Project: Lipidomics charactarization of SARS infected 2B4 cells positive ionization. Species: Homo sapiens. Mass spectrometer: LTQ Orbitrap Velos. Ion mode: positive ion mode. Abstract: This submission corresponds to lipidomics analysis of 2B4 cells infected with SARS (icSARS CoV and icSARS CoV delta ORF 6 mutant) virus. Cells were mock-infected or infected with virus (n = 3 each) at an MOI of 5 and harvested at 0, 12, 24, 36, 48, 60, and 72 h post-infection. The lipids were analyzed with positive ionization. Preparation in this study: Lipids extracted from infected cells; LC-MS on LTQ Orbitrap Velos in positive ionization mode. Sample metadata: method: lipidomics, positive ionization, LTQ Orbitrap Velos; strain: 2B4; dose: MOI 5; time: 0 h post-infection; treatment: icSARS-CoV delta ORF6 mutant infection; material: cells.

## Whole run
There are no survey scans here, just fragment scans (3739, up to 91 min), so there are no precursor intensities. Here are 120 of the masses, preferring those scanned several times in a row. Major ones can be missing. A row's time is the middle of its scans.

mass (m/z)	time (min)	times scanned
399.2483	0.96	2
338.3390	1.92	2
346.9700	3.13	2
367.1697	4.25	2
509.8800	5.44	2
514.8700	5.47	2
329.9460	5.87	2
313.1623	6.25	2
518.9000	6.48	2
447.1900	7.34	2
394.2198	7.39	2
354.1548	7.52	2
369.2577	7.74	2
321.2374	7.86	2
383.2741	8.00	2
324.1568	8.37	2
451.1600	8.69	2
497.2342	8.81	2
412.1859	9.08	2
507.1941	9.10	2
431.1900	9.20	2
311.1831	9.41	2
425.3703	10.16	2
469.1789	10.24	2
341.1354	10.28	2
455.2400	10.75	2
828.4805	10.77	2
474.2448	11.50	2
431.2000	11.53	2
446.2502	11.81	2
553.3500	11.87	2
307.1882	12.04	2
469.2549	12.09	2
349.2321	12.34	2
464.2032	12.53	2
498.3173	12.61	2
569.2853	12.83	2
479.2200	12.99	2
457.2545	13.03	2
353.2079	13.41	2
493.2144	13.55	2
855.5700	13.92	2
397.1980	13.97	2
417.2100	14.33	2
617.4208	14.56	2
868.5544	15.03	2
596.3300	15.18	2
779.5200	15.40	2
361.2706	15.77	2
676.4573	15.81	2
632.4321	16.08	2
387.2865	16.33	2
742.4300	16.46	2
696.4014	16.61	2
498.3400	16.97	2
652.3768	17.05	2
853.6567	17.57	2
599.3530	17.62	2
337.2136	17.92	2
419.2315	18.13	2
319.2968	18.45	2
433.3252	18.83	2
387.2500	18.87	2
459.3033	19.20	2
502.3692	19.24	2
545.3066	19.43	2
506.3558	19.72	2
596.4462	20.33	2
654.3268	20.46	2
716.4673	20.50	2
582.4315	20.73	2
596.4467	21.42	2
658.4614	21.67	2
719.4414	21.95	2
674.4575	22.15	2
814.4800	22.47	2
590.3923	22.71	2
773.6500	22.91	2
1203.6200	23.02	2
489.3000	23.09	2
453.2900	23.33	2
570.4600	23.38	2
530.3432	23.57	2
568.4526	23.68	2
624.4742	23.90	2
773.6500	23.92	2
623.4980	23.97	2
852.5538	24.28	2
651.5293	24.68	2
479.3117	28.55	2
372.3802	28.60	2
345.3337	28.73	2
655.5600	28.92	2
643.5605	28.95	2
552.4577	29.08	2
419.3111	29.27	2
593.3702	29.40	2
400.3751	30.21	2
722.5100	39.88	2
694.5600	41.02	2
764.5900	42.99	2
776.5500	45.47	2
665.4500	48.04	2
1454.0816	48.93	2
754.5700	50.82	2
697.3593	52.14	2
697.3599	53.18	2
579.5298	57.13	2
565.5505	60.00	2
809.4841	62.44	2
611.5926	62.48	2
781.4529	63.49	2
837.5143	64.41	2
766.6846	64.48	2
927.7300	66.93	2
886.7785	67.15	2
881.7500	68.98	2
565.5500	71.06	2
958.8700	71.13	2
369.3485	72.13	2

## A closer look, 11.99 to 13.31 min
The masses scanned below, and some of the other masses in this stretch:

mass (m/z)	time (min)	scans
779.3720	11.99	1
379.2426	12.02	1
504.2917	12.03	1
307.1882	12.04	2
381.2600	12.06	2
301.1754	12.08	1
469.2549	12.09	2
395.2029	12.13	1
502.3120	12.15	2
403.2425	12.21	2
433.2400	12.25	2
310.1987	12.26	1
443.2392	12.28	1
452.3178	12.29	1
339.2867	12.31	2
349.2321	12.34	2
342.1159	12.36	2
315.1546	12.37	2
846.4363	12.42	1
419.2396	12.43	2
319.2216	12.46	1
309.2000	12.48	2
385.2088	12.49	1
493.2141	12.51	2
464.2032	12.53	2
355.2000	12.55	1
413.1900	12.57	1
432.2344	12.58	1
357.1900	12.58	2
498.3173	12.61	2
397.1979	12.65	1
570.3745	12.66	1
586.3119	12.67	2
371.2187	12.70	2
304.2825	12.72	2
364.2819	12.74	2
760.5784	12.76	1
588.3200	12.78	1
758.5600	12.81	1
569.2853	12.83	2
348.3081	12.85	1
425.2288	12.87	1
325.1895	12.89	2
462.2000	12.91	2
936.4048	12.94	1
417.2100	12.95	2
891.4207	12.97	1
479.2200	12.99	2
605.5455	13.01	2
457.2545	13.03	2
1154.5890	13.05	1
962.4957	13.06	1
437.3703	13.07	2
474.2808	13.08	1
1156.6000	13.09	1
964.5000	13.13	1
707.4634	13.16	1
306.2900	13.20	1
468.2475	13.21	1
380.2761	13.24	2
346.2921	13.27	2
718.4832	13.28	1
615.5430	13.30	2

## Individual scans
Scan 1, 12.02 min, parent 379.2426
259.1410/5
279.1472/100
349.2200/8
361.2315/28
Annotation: Precursor loses H2O to 361.2315.

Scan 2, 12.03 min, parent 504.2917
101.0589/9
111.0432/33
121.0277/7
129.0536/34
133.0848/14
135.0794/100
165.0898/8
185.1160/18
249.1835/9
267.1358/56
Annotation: Small ions: 135.0794 C9H11O+, 133.0848 C6H13O3+, 129.0536 C6H9O3+, 111.0432 C6H7O2+, 101.0589 C5H9O2+. Ranked ion formulas (unconfirmed): C28H42NO7+, score 0.86.

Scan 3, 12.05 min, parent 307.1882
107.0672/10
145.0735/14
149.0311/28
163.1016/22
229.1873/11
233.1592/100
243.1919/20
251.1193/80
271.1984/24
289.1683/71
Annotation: Composition C18H27O4+; not identified further. This scan alone may not settle the call. Some main peaks are unassigned, so the spectrum may be mixed.

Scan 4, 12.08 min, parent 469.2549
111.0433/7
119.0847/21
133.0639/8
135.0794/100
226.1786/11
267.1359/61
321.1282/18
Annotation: Ion formula probably C28H37O6+. This scan alone may not settle the call.

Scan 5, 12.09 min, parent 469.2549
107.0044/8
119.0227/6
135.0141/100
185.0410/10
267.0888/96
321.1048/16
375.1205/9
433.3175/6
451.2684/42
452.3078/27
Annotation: Ion formula probably C28H37O6+. This scan alone may not settle the call. Some main peaks are unassigned, so the spectrum may be mixed.

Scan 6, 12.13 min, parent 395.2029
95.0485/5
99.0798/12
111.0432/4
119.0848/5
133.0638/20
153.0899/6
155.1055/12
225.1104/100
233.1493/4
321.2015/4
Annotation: Ranked ion formulas (unconfirmed): C21H31O7+, score 0.78. If C21H31O7+: peaks explained: 225.1104 C12H17O4+, 133.0638 C9H9O+, 99.0798 C6H11O+.

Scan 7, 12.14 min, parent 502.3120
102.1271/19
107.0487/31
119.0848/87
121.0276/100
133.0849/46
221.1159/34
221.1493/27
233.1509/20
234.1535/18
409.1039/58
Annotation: Fragment formulas: 221.1159 C13H17O3+, 121.0276 C7H5O2+, 119.0848 C9H11+. Ion formula probably C29H44NO6+.

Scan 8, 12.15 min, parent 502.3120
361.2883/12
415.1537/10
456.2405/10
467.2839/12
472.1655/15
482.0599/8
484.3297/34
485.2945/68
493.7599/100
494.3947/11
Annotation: Ion formula probably C29H44NO6+. This scan alone may not settle the call. Some main peaks are unassigned, so the spectrum may be mixed.

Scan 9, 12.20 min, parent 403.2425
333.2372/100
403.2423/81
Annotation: Ion formula probably C22H36NaO5+. This ion alone may not settle the call.

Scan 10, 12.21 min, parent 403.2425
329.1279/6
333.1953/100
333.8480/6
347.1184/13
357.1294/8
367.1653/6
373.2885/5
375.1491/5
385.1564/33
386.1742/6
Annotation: Ion formula probably C22H36NaO5+. This ion alone may not settle the call. Some main peaks are unassigned, so the spectrum may be mixed.

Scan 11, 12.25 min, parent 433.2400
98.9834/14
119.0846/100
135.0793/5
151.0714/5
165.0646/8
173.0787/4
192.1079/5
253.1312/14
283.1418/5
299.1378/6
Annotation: Small ions: 135.0793 C9H11O+, 119.0846 C9H11+.

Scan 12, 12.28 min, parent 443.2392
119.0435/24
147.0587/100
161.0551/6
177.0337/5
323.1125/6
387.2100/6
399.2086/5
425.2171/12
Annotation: Ion formula probably C26H35O6+. This scan alone may not settle the call. Some main peaks are unassigned, so the spectrum may be mixed.

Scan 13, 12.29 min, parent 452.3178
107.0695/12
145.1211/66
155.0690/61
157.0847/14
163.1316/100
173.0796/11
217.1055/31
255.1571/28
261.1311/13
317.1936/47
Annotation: [M+NH4]+ of C22H42O8, probably Bis[2-(2-butoxyethoxy)ethyl] hexandioate, CCCCOCCOCCOC(=O)CCCCC(=O)OCCOCCOCCCC.
Possible structures for C22H42O8 [M+NH4]+ (probability): Bis[2-(2-butoxyethoxy)ethyl] hexandioate, CCCCOCCOCCOC(=O)CCCCC(=O)OCCOCCOCCCC: 0.72 | bis[2-[2-(2-methylpropoxy)ethoxy]ethyl] hexanedioate, CC(C)COCCOCCOC(=O)CCCCC(=O)OCCOCCOCC(C)C: 0.07 | bis[2-(2-butoxyethoxy)ethyl] 3-methylpentanedioate, CCCCOCCOCCOC(=O)CC(C)CC(=O)OCCOCCOCCCC: 0.03 | none of these: 0.18

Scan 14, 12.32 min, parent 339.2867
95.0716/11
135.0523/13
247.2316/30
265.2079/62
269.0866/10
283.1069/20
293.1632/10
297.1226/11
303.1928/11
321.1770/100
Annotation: Composition C21H39O3+; not identified further. This scan alone may not settle the call. Some main peaks are unassigned, so the spectrum may be mixed.

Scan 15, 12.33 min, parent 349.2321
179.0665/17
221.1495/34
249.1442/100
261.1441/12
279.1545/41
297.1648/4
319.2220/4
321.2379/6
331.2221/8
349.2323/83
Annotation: Ranked ion formulas (unconfirmed): C19H34NaO4+, score 0.40.

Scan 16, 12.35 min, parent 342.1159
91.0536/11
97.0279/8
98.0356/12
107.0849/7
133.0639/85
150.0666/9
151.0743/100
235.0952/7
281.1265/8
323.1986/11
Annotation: Small ions: 107.0849 C8H11+, 97.0279 C5H5O2+, 91.0536 C7H7+. Ranked ion formulas (unconfirmed): C15H20NO8+, score 0.69.

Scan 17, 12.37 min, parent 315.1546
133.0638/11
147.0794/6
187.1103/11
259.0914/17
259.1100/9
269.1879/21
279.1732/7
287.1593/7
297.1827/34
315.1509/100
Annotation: Precursor loses CO to 287.1593, C4H8 to 259.0914.

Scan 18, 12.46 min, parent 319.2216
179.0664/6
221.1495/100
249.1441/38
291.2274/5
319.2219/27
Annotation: Ion C18H32NaO3+, likely [M+Na]+ of C18H32O3; structure open. This scan alone may not settle the call.

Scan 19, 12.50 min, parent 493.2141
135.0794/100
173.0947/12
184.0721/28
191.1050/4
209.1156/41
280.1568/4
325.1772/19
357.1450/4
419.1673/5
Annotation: Small ions: 135.0794 C9H11O+. Ranked ion formulas (unconfirmed): C24H33N2O9+, score 0.48.

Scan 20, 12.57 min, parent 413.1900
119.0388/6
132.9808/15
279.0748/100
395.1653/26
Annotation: Ion formula probably C22H30NaO6+. This scan alone may not settle the call. Some main peaks are unassigned, so the spectrum may be mixed.

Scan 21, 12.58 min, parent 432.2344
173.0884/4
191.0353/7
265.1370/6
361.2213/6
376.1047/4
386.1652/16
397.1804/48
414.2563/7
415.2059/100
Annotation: Ion formula probably C24H34NO6+. This scan alone may not settle the call.

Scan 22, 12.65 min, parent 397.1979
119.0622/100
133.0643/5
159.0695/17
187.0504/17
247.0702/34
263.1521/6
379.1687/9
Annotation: Ion formula probably C24H29O5+. This scan alone may not settle the call. Some main peaks are unassigned, so the spectrum may be mixed.

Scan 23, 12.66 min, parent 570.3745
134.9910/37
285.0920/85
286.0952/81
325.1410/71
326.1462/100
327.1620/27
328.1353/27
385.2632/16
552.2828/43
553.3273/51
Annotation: Ion formula probably C34H52NO6+. This ion alone may not settle the call. Some main peaks are unassigned, so the spectrum may be mixed.

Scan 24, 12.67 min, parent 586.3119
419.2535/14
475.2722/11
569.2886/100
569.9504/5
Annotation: Composition C36H44NO6+; not identified further. This scan alone may not settle the call.

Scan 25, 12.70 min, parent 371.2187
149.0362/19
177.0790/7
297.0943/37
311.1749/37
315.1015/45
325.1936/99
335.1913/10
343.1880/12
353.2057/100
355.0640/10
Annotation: Precursor loses C2H4 to 343.1880. Ion formula probably C23H31O4+. Some main peaks are unassigned, so the spectrum may be mixed.

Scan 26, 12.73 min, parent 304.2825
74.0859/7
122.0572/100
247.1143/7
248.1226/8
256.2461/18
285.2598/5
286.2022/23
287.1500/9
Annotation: Ion formula probably C17H38NO3+. This scan alone may not settle the call. Some main peaks are unassigned, so the spectrum may be mixed.

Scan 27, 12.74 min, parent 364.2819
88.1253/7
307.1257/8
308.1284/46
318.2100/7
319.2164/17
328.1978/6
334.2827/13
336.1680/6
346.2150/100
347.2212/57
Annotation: Ion formula probably C22H38NO3+. Some main peaks are unassigned, so the spectrum may be mixed.

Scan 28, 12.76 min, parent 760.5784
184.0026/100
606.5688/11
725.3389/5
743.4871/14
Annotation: Ion formula probably C42H83NO8P+. This scan alone may not settle the call.

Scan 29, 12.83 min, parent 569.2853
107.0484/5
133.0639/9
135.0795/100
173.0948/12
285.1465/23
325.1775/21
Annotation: Tentatively CC(C)(c1ccc(O)cc1)c1ccc(OCC(O)COc2ccc(C(C)(C)c3ccc(OCC4CO4)cc3)cc2)cc1 or a related isomer (C36H40O6, [M+H]+). Likely class: Benzene and substituted derivatives.

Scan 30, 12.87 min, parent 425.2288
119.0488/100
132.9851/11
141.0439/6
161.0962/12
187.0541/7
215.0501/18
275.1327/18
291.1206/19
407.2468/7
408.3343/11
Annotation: Ion formula probably C26H33O5+.

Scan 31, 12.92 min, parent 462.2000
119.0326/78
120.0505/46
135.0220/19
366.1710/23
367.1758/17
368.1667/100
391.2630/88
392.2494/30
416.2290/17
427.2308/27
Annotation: Ion formula probably C26H28N3O5+. This scan alone may not settle the call.

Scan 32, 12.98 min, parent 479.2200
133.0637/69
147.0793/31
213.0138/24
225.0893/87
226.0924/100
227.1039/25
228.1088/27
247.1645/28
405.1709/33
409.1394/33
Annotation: Unknown.

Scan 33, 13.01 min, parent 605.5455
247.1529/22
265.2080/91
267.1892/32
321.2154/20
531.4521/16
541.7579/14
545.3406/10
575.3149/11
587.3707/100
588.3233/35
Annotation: Composition C39H73O4+; not identified further. This scan alone may not settle the call.

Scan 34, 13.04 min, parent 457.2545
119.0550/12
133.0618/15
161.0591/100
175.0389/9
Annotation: Ion formula probably C27H37O6+.
Possible structures for C27H36O6 [M+H]+ (probability): COc1ccc(C=CC(=O)OC(COc2ccc(OC)cc2C(C)(C)C)COC(C)C)cc1: 0.11 | none of these: 0.89

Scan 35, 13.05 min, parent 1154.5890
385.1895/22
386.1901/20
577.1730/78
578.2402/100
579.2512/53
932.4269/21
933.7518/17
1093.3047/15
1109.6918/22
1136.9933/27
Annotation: Ion formula probably C72H84NO12+. This ion alone may not settle the call. Some main peaks are unassigned, so the spectrum may be mixed.

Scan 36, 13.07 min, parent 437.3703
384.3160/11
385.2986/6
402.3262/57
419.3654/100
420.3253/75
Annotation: Ion formula probably C26H49N2O3+. This scan alone may not settle the call.

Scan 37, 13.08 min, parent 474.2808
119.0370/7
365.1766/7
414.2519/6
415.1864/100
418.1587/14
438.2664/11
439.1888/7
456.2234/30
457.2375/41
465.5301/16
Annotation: Composition C27H40NO6+; not identified further. This scan alone may not settle the call. Some main peaks are unassigned, so the spectrum may be mixed.

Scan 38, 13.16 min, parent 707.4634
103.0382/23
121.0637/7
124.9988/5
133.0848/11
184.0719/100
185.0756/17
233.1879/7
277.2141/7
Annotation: Small ions: 133.0848 C6H13O3+, 121.0637 C8H9O+, 103.0382 C4H7O3+.

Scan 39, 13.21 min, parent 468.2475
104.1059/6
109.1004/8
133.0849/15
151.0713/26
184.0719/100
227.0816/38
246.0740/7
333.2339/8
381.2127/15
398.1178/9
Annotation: Small ions: 133.0849 C6H13O3+, 109.1004 C8H13+, 104.1059 C5H14NO+.

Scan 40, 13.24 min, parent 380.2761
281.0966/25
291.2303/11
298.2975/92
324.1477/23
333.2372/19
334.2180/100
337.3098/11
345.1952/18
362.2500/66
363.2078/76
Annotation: Ion formula probably C22H38NO4+. Some main peaks are unassigned, so the spectrum may be mixed.

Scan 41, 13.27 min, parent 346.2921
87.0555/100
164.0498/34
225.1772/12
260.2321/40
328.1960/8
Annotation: Composition C19H40NO4+; not identified further. This scan alone may not settle the call. Some main peaks are unassigned, so the spectrum may be mixed.

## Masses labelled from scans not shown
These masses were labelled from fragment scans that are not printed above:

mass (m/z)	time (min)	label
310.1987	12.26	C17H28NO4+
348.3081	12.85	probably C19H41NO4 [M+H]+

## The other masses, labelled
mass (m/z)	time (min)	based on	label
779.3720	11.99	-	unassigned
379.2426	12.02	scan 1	unassigned
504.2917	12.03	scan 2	unassigned
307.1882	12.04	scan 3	probably C18H27O4+ (the spectrum may be mixed)
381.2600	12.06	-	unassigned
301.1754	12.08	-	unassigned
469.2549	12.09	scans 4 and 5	tentatively C28H37O6+
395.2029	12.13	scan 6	unassigned
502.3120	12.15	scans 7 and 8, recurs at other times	tentatively C29H44NO6+ (perhaps background, or a peak's tail)
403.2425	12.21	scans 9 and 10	tentatively C22H36NaO5+
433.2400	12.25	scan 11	unassigned
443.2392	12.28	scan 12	tentatively C26H35O6+ (the spectrum may be mixed)
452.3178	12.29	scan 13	likely Bis[2-(2-butoxyethoxy)ethyl] hexandioate, C22H42O8 [M+NH4]+, usually a lab contaminant
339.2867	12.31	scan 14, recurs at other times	probably C21H39O3+ (the spectrum may be mixed) (perhaps background, or a peak's tail)
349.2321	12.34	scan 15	unassigned
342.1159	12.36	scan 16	unassigned
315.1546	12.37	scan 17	unassigned
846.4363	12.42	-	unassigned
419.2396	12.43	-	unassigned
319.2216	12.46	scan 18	probably C18H32O3 [M+Na]+
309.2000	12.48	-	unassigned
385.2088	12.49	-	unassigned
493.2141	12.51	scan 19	unassigned
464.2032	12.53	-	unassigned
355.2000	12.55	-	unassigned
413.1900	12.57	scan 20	tentatively C22H30NaO6+ (the spectrum may be mixed)
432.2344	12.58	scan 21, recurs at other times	tentatively C24H34NO6+ (perhaps background, or a peak's tail)
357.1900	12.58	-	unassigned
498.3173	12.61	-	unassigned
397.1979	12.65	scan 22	tentatively C24H29O5+ (the spectrum may be mixed)
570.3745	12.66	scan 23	tentatively C34H52NO6+ (the spectrum may be mixed)
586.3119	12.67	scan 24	probably C36H44NO6+
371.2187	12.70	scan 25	tentatively C23H31O4+ (the spectrum may be mixed)
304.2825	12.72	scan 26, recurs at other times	tentatively C17H38NO3+ (the spectrum may be mixed) (perhaps background, or a peak's tail)
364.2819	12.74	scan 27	tentatively C22H38NO3+ (the spectrum may be mixed)
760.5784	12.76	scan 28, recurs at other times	tentatively C42H83NO8P+ (perhaps background, or a peak's tail)
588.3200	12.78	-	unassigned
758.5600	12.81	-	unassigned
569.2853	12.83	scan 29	tentatively CC(C)(c1ccc(O)cc1)c1ccc(OCC(O)COc2ccc(C(C)(C)c3ccc(OCC4CO4)cc3)cc2)cc1 or an isomer, C36H40O6 [M+H]+, usually a lab contaminant
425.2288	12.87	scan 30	tentatively C26H33O5+
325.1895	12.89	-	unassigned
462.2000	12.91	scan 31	tentatively C26H28N3O5+
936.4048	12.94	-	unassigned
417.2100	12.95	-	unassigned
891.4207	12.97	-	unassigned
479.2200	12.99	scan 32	unassigned
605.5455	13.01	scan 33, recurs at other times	probably C39H73O4+ (perhaps background, or a peak's tail)
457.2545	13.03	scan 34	tentatively C27H37O6+
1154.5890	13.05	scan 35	tentatively C72H84NO12+ (the spectrum may be mixed)
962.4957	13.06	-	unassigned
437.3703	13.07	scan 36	tentatively C26H49N2O3+
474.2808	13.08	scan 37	probably C27H40NO6+ (the spectrum may be mixed)
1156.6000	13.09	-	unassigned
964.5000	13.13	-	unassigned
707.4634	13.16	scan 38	unassigned
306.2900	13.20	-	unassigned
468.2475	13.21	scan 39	unassigned
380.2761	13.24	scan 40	tentatively C22H38NO4+ (the spectrum may be mixed)
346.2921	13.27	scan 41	probably C19H40NO4+ (the spectrum may be mixed)
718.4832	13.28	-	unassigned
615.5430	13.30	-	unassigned